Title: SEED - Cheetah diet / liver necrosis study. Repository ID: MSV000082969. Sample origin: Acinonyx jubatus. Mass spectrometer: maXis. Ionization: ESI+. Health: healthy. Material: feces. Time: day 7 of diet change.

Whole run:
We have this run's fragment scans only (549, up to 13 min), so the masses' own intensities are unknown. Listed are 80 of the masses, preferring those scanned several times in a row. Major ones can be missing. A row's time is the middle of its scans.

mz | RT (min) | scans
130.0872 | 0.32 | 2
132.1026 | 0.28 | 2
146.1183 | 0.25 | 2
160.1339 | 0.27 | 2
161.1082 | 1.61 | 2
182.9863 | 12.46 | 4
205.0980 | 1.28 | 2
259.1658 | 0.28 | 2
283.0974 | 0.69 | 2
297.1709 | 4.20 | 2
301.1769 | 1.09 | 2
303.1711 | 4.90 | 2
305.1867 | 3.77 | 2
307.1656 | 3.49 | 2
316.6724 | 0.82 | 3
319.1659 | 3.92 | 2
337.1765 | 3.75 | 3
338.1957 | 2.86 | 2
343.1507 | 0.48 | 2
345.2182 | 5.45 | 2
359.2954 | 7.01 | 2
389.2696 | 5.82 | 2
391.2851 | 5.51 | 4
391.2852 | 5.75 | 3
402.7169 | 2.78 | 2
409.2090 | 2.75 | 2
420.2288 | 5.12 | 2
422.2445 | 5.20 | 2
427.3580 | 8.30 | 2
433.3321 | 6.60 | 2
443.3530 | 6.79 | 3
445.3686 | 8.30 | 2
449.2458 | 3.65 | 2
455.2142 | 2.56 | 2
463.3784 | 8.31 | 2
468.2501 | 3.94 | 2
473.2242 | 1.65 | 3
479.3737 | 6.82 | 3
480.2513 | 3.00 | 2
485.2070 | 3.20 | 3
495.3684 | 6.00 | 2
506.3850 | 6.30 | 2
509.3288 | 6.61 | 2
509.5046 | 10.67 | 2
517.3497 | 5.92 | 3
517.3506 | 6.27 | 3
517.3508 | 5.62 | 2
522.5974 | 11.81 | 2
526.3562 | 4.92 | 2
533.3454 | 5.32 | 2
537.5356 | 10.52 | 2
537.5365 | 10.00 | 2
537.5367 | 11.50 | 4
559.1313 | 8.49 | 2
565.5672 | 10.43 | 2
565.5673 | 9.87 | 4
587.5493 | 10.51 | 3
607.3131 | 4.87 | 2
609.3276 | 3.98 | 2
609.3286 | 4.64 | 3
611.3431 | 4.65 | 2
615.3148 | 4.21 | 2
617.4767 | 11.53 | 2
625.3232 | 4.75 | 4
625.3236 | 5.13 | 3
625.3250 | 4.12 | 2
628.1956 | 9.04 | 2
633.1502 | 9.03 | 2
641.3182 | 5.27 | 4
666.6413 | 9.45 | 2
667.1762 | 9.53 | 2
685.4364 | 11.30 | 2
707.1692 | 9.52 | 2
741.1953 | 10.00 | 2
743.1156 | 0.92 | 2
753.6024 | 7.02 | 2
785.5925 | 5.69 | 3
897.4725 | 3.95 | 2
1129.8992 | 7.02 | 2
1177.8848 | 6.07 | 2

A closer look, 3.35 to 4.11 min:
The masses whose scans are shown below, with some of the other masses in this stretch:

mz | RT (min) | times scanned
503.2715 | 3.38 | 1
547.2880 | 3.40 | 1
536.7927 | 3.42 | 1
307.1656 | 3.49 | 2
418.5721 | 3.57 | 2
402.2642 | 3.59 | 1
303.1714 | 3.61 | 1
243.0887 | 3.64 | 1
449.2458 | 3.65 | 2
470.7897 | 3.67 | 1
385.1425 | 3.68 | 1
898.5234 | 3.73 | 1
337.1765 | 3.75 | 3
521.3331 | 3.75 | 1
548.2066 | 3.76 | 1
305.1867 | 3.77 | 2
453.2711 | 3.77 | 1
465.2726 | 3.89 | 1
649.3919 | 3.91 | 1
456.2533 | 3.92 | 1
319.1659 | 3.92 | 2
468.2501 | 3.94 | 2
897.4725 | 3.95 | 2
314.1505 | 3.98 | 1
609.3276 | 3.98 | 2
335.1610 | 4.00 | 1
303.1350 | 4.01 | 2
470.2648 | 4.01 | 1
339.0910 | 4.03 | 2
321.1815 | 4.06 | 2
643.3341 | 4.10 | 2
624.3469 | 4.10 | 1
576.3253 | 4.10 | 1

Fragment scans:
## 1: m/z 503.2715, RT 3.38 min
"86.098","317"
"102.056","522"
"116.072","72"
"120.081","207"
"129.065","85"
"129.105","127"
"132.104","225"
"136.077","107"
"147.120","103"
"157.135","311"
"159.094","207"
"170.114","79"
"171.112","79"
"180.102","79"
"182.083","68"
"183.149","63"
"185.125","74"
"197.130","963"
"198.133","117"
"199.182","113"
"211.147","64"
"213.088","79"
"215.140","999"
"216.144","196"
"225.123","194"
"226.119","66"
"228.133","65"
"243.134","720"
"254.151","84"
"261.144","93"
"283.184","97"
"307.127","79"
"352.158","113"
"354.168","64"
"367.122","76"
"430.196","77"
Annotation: Tentatively CC(C)CC(N)C(=O)NC(CCC(=O)O)C(=O)NC(CCC(=O)O)C(=O)NC(CC(C)C)C(=O)O or a related isomer (C22H38N4O9, [M+H]+). A better scan would help confirm this.
Candidates for C22H38N4O9 [M+H]+, with the chance of each:
  0.27 CC(C)CC(N)C(=O)NC(CCC(=O)O)C(=O)NC(CCC(=O)O)C(=O)NC(CC(C)C)C(=O)O
  0.73 something else
Annotated peaks:
  102.056 C4H8NO2+
  116.072 C5H10NO2+
  120.081 C8H10N+
  136.077 C8H10NO+
  157.135 C8H17N2O+
  182.083 C9H12NO3+
  197.130 C10H17N2O2+
  199.182 C11H23N2O+
  213.088 C9H13N2O4+
  215.140 C10H19N2O3+
  225.123 C11H17N2O3+
  226.119 C10H16N3O3+
  243.134 C11H19N2O4+
  254.151 C12H20N3O3+
  307.127 C10H19N4O7+
  354.168 C16H24N3O6+

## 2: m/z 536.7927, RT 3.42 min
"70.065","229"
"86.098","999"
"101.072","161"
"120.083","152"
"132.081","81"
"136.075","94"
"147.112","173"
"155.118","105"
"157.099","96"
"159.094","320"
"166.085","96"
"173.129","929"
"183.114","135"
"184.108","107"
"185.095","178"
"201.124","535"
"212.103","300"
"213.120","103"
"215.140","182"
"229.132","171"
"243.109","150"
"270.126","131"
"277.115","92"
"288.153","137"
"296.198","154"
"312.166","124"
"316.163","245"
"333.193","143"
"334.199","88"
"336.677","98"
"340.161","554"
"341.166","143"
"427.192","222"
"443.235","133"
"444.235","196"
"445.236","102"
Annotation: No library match. Formula: undetermined. Small ions: 132.081 C9H10N+, 101.072 C4H9N2O+, 70.065 C4H8N+. Commonly read as 70.065 (proline immonium), though other structures fit.

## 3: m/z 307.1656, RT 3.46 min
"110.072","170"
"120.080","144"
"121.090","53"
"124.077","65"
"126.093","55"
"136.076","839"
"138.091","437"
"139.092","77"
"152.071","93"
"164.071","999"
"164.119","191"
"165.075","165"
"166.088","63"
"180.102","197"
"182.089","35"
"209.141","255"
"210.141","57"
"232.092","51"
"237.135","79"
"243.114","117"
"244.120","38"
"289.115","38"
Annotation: Composition C16H23N2O4+; not identified further. A better scan would help confirm this.
Annotated peaks:
  124.077 C7H10NO+
  126.093 C7H12NO+
  136.076 C8H10NO+
  138.091 C8H12NO+
  152.071 C8H10NO2+
  164.071 C9H10NO2+
  166.088 C9H12NO2+
  180.102 C10H14NO2+
  243.114 C14H15N2O2+

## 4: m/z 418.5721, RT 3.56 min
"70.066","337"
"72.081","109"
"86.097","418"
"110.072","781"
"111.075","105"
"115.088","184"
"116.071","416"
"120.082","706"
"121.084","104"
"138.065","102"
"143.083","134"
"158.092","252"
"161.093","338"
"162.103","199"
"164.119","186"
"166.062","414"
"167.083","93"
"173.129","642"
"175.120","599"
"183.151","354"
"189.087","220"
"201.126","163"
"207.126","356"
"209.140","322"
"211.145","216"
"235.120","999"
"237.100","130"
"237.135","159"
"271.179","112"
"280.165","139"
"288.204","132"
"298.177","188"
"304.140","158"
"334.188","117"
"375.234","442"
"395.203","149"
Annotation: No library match. Formula: undetermined. Small ions: 162.103 C9H12N3+, 161.093 C6H13N2O3+, 158.092 C6H12N3O2+, 120.082 C8H10N+, 116.071 C5H10NO2+, 115.088 C5H11N2O+, 86.097 C5H12N+, 72.081 C4H10N+, 70.066 C4H8N+. Commonly read as 120.082 (phenylalanine immonium), 86.097 (leucine or isoleucine immonium), 70.066 (proline immonium), though other structures fit.

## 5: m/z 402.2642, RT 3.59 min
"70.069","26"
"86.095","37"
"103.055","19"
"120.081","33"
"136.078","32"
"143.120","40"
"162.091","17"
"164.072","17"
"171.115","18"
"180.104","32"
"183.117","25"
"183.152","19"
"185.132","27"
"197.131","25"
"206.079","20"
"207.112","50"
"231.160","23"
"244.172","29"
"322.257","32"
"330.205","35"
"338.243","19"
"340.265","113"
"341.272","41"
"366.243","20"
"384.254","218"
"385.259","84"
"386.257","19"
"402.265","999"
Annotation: Ion formula probably C24H36NO4+.
Candidates for C24H35NO4 [M+H]+, with the chance of each:
  0.27 Aspochalasin J, CC1=CC2C=C(C)C(C)C3C(CC(C)C)NC(=O)C23OC(=O)C=CC(O)CCC1
  0.11 Amiaspochalasin B, CC1=CC2C3C(C)=CCCC(O)CC3C(=O)OC23C(=O)NC(CC(C)C)C3C1C
  0.09 CC1=CC2C=C(C)C(C)C3C(CC(C)C)NC(=O)C23OC(=O)C=CCC(O)CC1
  0.07 Amiaspochalasin A, CC1=CC2C=CCC(C)C(O)C=CCC(=O)OC23C(=O)NC(CC(C)C)C3C1C
  0.06 Aspochalasin D, CC1=CC2C=C(C)C(C)C3C(CC(C)C)N=C(O)C23C(=O)C=CC(O)C(O)CC1
  0.40 something else
Annotated peaks:
  103.055 C8H7+
  120.081 C8H10N+
  164.072 C9H10NO2+
  180.104 C10H14NO2+
  183.117 C14H15+
  185.132 C14H17+
  231.160 C12H23O4+
  244.172 C16H22NO+
  340.265 C23H34NO+ (CH2O3 lost)
  341.272 C23H35NO+•
  366.243 C24H32NO2+ (2 H2O lost)
  384.254 C24H34NO3+ (H2O lost)
  402.265 C24H36NO4+ (precursor)

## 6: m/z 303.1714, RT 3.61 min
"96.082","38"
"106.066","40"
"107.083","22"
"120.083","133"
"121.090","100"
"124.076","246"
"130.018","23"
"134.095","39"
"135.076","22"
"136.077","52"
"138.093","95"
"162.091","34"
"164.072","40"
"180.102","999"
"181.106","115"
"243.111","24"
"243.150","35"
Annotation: Ion formula probably C17H23N2O3+.
Annotated peaks:
  121.090 C8H11N+•
  124.076 C7H10NO+
  136.077 C8H10NO+
  164.072 C9H10NO2+
  180.102 C10H14NO2+

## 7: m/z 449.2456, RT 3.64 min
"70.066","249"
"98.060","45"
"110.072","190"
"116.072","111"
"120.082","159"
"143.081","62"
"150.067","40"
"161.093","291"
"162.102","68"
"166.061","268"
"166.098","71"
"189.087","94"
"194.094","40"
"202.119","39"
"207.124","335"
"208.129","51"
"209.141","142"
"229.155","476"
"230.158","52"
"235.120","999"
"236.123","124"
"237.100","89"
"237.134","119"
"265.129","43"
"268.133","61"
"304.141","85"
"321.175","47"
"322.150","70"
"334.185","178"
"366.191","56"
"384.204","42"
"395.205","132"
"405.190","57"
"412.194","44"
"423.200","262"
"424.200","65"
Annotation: Probably not a sample metabolite as such: magnesium adduct ion, MgC17H37N4O8+.

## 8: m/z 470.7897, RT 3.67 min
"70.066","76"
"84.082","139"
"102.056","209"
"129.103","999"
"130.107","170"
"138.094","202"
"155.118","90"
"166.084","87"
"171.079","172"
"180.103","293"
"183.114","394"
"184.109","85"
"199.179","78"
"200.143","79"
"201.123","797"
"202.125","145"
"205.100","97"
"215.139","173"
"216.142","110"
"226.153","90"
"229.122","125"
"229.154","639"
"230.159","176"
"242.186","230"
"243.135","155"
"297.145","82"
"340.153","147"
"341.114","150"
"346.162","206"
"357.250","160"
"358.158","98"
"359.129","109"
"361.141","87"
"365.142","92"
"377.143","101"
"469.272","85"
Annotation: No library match. Formula: undetermined. Small ions: 129.103 C6H13N2O+, 102.056 C4H8NO2+, 84.082 C5H10N+, 70.066 C4H8N+.

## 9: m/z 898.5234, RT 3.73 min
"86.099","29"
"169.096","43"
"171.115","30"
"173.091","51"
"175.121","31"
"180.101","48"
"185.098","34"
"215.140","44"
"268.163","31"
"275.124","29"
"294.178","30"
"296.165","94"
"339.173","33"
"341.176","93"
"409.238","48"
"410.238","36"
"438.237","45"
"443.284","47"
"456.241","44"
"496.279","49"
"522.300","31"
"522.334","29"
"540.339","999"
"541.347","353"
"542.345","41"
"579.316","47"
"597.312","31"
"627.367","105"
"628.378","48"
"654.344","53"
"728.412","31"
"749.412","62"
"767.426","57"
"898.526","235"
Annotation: Ion formula probably C41H72N9O13+.
Annotated peaks:
  215.140 C10H19N2O3+
  654.344 C24H48N9O12+
  898.526 C41H72N9O13+ (precursor)

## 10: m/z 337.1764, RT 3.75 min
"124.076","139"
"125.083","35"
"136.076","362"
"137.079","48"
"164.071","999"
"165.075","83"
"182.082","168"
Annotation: Ion formula probably C17H25N2O5+.
Annotated peaks:
  124.076 C7H10NO+
  136.076 C8H10NO+
  164.071 C9H10NO2+
  182.082 C9H12NO3+

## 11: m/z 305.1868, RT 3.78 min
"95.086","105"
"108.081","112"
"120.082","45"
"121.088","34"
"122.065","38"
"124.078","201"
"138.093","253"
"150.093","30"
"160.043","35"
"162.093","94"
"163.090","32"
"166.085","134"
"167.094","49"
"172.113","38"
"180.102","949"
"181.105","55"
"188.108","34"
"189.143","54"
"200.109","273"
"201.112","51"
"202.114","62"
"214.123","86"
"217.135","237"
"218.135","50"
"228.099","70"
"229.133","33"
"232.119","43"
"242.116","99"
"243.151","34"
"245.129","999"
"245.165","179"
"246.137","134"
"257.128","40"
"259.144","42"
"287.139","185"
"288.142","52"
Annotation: Ion formula probably C17H25N2O3+.
Annotated peaks:
  95.086 C7H11+
  108.081 C7H10N+
  120.082 C8H10N+
  138.093 C8H12NO+
  162.093 C10H12NO+
  180.102 C10H14NO2+
  200.109 C13H14NO+
  214.123 C14H16NO+ (C3H9NO2 lost)
  217.135 C13H17N2O+ (C4H8O2 lost)
  245.129 C14H17N2O2+ (C3H8O lost)
  245.165 C15H21N2O+ (C2H4O2 lost)
  246.137 C14H18N2O2+•

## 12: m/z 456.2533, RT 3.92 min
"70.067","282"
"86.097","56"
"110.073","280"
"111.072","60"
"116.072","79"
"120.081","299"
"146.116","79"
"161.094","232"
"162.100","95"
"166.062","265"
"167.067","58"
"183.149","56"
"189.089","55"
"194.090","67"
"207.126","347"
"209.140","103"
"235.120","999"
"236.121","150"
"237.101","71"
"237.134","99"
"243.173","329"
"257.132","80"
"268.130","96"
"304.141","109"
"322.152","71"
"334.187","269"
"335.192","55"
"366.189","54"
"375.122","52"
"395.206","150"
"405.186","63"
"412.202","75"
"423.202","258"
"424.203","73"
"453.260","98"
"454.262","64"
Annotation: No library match. Formula: undetermined. Small ions: 120.081 C8H10N+, 86.097 C5H12N+. Commonly read as 120.081 (phenylalanine immonium), though other structures fit.

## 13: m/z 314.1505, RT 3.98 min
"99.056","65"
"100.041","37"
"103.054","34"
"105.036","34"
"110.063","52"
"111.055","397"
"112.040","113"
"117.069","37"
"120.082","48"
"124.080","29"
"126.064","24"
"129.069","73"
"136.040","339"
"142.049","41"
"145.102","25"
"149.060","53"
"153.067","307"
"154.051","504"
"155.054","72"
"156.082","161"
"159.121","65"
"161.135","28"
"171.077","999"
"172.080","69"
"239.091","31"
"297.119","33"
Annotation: Ion formula probably C17H20N3O3+.
Annotated peaks:
  99.056 C4H7N2O+
  111.055 C5H7N2O+
  112.040 C5H6NO2+
  120.082 C8H10N+
  136.040 C7H6NO2+
  149.060 C9H9O2+
  153.067 C7H9N2O2+
  154.051 C7H8NO3+
  156.082 C11H10N+
  171.077 C7H11N2O3+

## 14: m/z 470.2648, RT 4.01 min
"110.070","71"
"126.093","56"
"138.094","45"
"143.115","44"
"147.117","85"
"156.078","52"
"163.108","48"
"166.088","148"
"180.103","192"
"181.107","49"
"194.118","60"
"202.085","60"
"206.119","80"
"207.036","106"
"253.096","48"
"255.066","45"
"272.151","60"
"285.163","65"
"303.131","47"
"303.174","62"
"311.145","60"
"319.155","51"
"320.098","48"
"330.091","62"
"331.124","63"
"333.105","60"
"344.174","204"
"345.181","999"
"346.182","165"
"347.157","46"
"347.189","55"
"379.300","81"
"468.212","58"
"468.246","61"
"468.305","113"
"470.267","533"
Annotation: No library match. Formula: undetermined. Small ions: 166.088 C9H12NO2+, 156.078 C6H10N3O2+.

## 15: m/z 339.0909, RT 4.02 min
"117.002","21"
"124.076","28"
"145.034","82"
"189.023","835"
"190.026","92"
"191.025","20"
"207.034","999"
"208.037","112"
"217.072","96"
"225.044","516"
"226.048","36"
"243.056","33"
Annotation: Likely siloxane background ion.

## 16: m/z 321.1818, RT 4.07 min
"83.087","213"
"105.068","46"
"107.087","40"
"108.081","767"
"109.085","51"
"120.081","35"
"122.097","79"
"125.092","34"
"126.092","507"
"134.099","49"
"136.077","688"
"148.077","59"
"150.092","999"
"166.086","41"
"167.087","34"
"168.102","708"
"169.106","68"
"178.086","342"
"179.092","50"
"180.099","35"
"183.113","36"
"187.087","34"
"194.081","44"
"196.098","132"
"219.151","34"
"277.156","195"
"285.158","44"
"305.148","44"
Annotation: Likely formula C17H24N2O4 ([M+H]+, ion C17H25N2O4+).
Annotated peaks:
  83.087 C6H11+
  107.087 C8H11+
  108.081 C7H10N+
  122.097 C8H12N+
  126.092 C7H12NO+
  136.077 C8H10NO+
  148.077 C9H10NO+
  150.092 C9H12NO+
  168.102 C9H14NO2+
  178.086 C10H12NO2+
  194.081 C10H12NO3+
  196.098 C10H14NO3+
  277.156 C15H21N2O3+ (C2H4O lost)

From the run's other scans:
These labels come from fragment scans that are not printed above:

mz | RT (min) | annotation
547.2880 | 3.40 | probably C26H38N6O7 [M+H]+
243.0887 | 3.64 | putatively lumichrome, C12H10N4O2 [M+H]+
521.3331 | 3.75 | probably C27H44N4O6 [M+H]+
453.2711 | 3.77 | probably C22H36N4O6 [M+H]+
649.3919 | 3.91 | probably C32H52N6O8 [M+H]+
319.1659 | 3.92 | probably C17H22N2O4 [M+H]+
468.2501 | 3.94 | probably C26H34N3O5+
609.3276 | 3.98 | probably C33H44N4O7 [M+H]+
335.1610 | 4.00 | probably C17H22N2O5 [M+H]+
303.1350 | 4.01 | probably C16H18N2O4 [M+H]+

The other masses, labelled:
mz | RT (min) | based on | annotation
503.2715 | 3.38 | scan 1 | tentatively CC(C)CC(N)C(=O)NC(CCC(=O)O)C(=O)NC(CCC(=O)O)C(=O)NC(CC(C)C)C(=O)O or an isomer, C22H38N4O9 [M+H]+
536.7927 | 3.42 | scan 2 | unknown
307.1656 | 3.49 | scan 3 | probably C16H23N2O4+
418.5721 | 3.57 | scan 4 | unknown
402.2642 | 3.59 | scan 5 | tentatively C24H36NO4+
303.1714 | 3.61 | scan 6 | tentatively C17H23N2O3+
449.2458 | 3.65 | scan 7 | probably a magnesium adduct ion
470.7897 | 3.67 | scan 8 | unknown
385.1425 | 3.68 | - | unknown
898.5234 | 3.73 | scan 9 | tentatively C41H72N9O13+
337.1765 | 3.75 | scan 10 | tentatively C17H25N2O5+
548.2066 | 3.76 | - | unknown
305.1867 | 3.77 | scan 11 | tentatively C17H25N2O3+
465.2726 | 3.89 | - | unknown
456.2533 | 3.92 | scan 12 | unknown
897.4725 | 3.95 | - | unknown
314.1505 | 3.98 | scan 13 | tentatively C17H20N3O3+
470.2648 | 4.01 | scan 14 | unknown
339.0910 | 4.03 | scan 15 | probably a siloxane background ion
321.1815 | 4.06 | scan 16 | probably C17H24N2O4 [M+H]+
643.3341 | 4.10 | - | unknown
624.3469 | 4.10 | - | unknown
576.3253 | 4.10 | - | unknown